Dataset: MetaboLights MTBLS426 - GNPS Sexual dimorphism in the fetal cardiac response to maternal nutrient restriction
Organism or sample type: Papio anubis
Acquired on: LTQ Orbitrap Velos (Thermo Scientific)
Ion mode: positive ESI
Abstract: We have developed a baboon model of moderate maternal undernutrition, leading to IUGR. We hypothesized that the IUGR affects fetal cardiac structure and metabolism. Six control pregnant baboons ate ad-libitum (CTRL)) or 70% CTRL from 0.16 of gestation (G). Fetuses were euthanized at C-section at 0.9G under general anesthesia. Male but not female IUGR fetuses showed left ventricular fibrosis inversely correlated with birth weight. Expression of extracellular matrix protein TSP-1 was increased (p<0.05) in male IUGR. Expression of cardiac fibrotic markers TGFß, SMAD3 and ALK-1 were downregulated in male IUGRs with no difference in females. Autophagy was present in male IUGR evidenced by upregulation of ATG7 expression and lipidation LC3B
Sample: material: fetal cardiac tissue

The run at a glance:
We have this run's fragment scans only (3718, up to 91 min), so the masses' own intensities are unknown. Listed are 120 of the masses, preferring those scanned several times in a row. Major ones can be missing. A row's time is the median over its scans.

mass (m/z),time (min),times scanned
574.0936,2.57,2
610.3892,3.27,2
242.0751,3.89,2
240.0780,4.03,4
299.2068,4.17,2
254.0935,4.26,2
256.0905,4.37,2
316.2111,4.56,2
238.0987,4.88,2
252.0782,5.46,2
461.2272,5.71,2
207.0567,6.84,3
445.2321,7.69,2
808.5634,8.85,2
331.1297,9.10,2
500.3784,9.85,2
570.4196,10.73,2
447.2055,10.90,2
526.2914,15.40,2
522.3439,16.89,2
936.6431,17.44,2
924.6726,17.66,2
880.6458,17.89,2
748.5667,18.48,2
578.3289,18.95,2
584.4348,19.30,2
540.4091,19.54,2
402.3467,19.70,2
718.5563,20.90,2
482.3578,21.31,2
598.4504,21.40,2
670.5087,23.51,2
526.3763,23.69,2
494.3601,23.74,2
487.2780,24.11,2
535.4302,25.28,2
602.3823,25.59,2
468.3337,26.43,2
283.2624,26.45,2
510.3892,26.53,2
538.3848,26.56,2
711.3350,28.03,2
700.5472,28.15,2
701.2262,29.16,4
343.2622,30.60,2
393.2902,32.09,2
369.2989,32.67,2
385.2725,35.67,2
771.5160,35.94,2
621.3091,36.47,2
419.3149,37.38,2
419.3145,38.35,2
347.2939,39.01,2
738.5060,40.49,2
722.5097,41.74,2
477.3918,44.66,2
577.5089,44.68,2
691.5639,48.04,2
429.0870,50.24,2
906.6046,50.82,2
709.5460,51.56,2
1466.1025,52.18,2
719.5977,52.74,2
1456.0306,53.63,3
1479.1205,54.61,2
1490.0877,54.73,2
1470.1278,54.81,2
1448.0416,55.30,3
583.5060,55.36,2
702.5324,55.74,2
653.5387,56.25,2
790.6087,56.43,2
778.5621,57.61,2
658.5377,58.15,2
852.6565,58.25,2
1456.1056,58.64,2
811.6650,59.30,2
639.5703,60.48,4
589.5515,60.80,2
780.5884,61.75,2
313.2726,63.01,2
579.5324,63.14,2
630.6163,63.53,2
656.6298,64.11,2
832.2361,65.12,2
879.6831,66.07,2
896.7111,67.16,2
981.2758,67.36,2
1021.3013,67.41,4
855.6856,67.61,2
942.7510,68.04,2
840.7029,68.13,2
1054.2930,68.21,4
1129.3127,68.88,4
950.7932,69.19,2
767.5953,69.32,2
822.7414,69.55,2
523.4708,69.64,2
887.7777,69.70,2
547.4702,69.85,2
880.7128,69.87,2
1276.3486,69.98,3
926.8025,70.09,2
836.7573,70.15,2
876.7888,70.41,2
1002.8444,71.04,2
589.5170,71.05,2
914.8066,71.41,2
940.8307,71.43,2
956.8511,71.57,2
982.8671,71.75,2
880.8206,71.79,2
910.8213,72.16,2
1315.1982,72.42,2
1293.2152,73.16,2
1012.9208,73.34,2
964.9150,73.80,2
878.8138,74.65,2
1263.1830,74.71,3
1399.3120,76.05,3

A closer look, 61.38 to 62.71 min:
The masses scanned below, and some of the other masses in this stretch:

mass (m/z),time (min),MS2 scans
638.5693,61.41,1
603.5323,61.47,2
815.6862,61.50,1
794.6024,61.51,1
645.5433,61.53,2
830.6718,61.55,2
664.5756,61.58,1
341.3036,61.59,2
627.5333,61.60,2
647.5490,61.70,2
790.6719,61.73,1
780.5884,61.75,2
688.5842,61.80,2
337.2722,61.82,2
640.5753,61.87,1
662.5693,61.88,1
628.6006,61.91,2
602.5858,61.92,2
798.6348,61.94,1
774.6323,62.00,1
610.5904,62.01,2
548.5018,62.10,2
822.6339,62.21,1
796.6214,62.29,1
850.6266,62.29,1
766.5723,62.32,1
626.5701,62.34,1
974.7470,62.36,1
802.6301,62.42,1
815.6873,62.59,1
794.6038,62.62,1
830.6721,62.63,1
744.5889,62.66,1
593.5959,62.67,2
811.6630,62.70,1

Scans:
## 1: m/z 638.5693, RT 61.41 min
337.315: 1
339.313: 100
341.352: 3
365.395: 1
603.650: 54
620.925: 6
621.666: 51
Composition C39H76NO5+; not identified further. A better scan would help confirm this. Some main peaks are unassigned, so the spectrum may be mixed.

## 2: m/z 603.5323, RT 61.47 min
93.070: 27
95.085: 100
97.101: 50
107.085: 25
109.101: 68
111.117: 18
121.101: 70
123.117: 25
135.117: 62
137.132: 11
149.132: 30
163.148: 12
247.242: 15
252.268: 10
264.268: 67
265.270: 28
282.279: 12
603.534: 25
C39H71O4+; most likely C39H72O5 as [M+H-H2O]+. No structure assigned. Likely class: Glycerolipids. A better scan would help confirm this.
Peak formulas, by exact mass: 93.070 C7H9+; 95.085 C7H11+; 97.101 C7H13+; 107.085 C8H11+; 109.101 C8H13+; 111.117 C8H15+; 121.101 C9H13+; 123.117 C9H15+; 135.117 C10H15+; 137.132 C10H17+; 149.132 C11H17+; 163.148 C12H19+; 247.242 C18H31+; 603.534 precursor

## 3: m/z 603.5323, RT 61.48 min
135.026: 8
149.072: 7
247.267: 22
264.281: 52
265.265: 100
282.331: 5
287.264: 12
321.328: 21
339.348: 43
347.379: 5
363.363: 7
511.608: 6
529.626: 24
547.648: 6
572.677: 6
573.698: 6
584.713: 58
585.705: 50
Ion formula probably C39H71O4+. Some main peaks are unassigned, so the spectrum may be mixed.

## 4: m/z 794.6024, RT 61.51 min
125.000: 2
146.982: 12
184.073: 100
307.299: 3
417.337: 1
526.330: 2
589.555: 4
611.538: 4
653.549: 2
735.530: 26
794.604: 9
Tentatively the lipid PC O-38:5 (C46H84NO7P, [M+H]+). A better scan would help confirm this.
Peak formulas, by exact mass: 184.073 C5H15NO4P+; 589.555 C39H73O3+; 735.530 C43H76O7P+ (loss of C3H9N); 794.604 precursor

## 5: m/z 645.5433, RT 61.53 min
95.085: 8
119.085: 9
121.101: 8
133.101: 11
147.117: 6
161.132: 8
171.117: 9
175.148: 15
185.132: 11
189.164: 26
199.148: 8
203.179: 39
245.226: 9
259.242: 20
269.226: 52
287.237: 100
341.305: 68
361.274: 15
C41H73O5+; most likely C41H72O5 as [M+H]+. No structure assigned. Likely class: Glycerolipids.
Peak formulas, by exact mass: 95.085 C7H11+; 119.085 C9H11+; 121.101 C9H13+; 133.101 C10H13+; 147.117 C11H15+; 161.132 C12H17+; 171.117 C13H15+; 175.148 C13H19+; 185.132 C14H17+; 189.164 C14H21+; 199.148 C15H19+; 203.179 C15H23+; 245.226 C18H29+; 259.242 C19H31+; 269.226 C20H29+; 287.237 C20H31O+; 341.305 C21H41O3+; 361.274 C23H37O3+

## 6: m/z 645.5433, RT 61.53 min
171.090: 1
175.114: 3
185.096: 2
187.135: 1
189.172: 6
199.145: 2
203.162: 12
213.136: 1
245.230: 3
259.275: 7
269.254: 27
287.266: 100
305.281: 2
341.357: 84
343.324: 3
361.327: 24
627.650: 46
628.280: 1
Composition C41H73O5+; not identified further. A better scan would help confirm this. Some main peaks are unassigned, so the spectrum may be mixed.

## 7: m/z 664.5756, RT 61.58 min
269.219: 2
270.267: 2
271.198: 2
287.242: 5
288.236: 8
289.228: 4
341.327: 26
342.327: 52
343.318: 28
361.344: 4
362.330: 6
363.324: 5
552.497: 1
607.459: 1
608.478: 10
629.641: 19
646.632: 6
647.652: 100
Ion formula probably C41H76NO5+. The selected precursor is its M+2 isotope peak.

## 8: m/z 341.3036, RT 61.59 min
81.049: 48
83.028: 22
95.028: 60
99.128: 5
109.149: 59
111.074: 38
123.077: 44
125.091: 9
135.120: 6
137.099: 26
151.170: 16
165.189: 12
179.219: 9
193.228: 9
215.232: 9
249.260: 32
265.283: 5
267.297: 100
Composition C21H41O3+; not identified further. A better scan would help confirm this. Some main peaks are unassigned, so the spectrum may be mixed.

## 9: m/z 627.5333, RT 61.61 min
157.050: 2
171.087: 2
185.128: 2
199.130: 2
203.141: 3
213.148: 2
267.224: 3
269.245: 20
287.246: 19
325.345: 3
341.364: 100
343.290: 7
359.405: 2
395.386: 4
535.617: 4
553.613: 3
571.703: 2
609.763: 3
Composition C41H71O4+; not identified further. A better scan would help confirm this. Some main peaks are unassigned, so the spectrum may be mixed.

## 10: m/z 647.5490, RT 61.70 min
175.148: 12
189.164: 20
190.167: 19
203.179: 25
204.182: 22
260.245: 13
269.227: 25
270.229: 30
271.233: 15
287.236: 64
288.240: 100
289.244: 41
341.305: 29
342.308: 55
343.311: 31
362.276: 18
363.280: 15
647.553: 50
No annotation.

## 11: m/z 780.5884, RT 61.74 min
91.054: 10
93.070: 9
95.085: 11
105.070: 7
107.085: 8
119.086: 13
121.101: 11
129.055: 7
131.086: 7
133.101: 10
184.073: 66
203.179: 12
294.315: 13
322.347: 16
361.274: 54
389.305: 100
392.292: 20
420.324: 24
Composition C45H83NO7P+; not identified further. Likely class: Glycerophospholipids.
Peak formulas, by exact mass: 91.054 C7H7+; 93.070 C7H9+; 95.085 C7H11+; 105.070 C8H9+; 107.085 C8H11+; 119.086 C9H11+; 121.101 C9H13+; 129.055 C6H9O3+; 131.086 C10H11+; 133.101 C10H13+; 184.073 C5H15NO4P+; 203.179 C15H23+; 294.315 C20H40N+; 322.347 C22H44N+; 361.274 C23H37O3+; 389.305 C25H41O3+

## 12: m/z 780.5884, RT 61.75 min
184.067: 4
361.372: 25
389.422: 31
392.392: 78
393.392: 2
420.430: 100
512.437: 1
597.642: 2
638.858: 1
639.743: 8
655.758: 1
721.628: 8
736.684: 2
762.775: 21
Tentatively the lipid PE 40:3 (C45H84NO8P, [M+H-H2O]+).

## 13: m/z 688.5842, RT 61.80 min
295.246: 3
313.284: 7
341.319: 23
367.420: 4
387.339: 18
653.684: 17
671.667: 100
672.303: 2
Composition C43H78NO5+; not identified further. A better scan would help confirm this. Some main peaks are unassigned, so the spectrum may be mixed.

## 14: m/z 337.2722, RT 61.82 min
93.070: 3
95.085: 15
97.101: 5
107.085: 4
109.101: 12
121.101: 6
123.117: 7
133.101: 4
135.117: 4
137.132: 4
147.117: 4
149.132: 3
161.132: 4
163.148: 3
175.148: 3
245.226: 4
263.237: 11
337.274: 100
Probably MG 18:2, C21H38O4, as [M+H-H2O]+.
Peak formulas, by exact mass: 93.070 C7H9+; 95.085 C7H11+; 97.101 C7H13+; 107.085 C8H11+; 109.101 C8H13+; 121.101 C9H13+; 123.117 C9H15+; 133.101 C10H13+; 135.117 C10H15+; 137.132 C10H17+; 147.117 C11H15+ (loss of C10H22O3); 149.132 C11H17+ (loss of C10H20O3); 161.132 C12H17+ (loss of C9H20O3); 163.148 C12H19+ (loss of C9H18O3); 175.148 C13H19+ (loss of C8H18O3); 245.226 C18H29+ (loss of C3H8O3); 263.237 C18H31O+ (loss of C3H6O2); 337.274 precursor

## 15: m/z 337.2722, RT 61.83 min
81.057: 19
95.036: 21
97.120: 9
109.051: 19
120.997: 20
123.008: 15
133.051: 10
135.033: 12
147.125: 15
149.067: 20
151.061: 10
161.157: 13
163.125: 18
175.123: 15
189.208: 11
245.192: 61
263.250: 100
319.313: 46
Composition C21H37O3+; not identified further. A better scan would help confirm this. Some main peaks are unassigned, so the spectrum may be mixed.

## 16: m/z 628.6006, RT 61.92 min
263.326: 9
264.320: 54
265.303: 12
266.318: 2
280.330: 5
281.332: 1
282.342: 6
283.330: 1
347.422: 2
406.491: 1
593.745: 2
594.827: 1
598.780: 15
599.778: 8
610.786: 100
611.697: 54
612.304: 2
Composition C42H78NO2+; not identified further. A better scan would help confirm this. Some main peaks are unassigned, so the spectrum may be mixed.

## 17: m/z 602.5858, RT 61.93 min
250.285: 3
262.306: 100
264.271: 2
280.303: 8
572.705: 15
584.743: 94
Composition C40H76NO2+; not identified further. A better scan would help confirm this. Some main peaks are unassigned, so the spectrum may be mixed.

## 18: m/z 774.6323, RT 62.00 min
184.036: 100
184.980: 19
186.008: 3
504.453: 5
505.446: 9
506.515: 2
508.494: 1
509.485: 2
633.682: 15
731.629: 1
Ion formula probably C44H89NO7P+. A better scan would help confirm this.
Peak formulas, by exact mass: 184.036 C4H11NO5P+; 504.453 C29H63NO3P+

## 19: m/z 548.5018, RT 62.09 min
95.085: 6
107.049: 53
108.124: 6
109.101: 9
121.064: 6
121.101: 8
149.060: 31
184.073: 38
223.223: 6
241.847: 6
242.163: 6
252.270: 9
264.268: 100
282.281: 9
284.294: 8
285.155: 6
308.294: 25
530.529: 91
ceramide; Cer 18:1;O2/17:2; C35H65NO3; [M+H]+.
Peak formulas, by exact mass: 95.085 C7H11+; 107.049 C7H7O+; 109.101 C8H13+; 121.064 C8H9O+; 121.101 C9H13+; 149.060 C9H9O2+; 264.268 C18H34N+; 284.294 C18H38NO+; 308.294 C20H38NO+

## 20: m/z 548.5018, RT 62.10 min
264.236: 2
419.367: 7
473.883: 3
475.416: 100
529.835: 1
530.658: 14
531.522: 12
Likely Irganox 1076, CCCCCCCCCCCCCCCCCCOC(=O)CCc1cc(C(C)(C)C)c(O)c(C(C)(C)C)c1 or a close isomer (C35H62O3, [M+NH4]+). Likely class: Fatty Acyls. A better scan would help confirm this.
Structure candidates for C35H62O3 [M+NH4]+, most likely first: Irganox 1076, CCCCCCCCCCCCCCCCCCOC(=O)CCc1cc(C(C)(C)C)c(O)c(C(C)(C)C)c1 (0.35); docosyl 3-(3-tert-butyl-4-hydroxyphenyl)propanoate, CCCCCCCCCCCCCCCCCCCCCCOC(=O)CCc1ccc(O)c(C(C)(C)C)c1 (0.11); hexacosyl 3-(4-hydroxyphenyl)propanoate, CCCCCCCCCCCCCCCCCCCCCCCCCCOC(=O)CCc1ccc(O)cc1 (0.06); CCCCCCCCCCCCCCC(CCC)OC(=O)CCc1cc(C(C)(C)C)c(O)c(C(C)(C)C)c1 (0.04); CCCCCCCCCCCC(CCCCCC)OC(=O)CCc1cc(C(C)(C)C)c(O)c(C(C)(C)C)c1 (0.03); something else (0.41)
Peak formulas, by exact mass: 475.416 C31H55O3+ (loss of C4H11N)

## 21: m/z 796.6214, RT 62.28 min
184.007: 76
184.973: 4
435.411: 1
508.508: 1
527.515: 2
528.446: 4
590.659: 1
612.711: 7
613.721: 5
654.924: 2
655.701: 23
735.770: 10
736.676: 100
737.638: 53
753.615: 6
Ion formula probably C46H87NO7P+. A better scan would help confirm this. Some main peaks are unassigned, so the spectrum may be mixed.

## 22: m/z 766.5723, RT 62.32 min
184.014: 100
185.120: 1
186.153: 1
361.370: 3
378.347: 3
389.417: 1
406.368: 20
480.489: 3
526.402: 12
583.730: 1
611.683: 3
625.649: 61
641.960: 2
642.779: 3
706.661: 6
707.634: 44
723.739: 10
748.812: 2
Tentatively the lipid PC 36:3 (C44H82NO8P, [M+H-H2O]+).
Peak formulas, by exact mass: 406.368 C26H48NO2+; 526.402 C30H57NO4P+

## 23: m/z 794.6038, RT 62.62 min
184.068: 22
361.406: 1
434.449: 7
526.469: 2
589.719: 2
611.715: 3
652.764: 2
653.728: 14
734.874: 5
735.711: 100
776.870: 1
Ion formula probably C46H85NO7P+. Some main peaks are unassigned, so the spectrum may be mixed.

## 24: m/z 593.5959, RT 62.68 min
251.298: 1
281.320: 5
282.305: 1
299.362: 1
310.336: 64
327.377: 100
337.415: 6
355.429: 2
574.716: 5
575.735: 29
Composition C38H77N2O2+; not identified further. A better scan would help confirm this. Some main peaks are unassigned, so the spectrum may be mixed.

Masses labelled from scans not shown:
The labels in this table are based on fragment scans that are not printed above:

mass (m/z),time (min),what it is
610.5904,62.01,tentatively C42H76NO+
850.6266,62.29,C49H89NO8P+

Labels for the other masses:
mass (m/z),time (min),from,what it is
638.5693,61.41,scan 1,probably C39H76NO5+ (the spectrum may be mixed)
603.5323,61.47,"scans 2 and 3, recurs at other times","probably C39H72O5 [M+H-H2O]+ (perhaps background, or a peak's tail)"
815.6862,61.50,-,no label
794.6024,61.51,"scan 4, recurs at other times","tentatively PC O-38:5, C46H84NO7P [M+H]+ (perhaps background, or a peak's tail)"
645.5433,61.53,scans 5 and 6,probably C41H72O5 [M+H]+
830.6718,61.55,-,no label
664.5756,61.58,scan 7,perhaps an isotope peak of C41H76NO5+
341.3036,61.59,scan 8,probably C21H41O3+ (the spectrum may be mixed)
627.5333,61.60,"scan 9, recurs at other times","probably C41H71O4+ (the spectrum may be mixed) (perhaps background, or a peak's tail)"
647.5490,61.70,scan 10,no label
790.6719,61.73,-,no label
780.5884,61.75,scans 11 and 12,"tentatively PE 40:3, C45H84NO8P [M+H-H2O]+"
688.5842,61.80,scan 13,probably C43H78NO5+ (the spectrum may be mixed)
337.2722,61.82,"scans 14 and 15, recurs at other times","likely MG 18:2, C21H38O4 [M+H-H2O]+ (perhaps background, or a peak's tail)"
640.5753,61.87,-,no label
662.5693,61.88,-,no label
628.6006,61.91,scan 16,probably C42H78NO2+ (the spectrum may be mixed)
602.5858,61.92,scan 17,probably C40H76NO2+ (the spectrum may be mixed)
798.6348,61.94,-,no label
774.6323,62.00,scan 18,tentatively C44H89NO7P+
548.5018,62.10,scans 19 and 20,"Cer 18:1;O2/17:2, C35H65NO3 [M+H]+"
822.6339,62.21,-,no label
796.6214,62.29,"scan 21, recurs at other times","tentatively C46H87NO7P+ (the spectrum may be mixed) (perhaps background, or a peak's tail)"
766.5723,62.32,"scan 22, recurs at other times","tentatively PC 36:3, C44H82NO8P [M+H-H2O]+ (perhaps background, or a peak's tail)"
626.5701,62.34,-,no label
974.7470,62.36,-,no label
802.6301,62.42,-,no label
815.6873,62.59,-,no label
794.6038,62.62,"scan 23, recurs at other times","tentatively C46H85NO7P+ (the spectrum may be mixed) (perhaps background, or a peak's tail)"
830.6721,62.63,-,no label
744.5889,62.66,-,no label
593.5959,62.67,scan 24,probably C38H77N2O2+ (the spectrum may be mixed)
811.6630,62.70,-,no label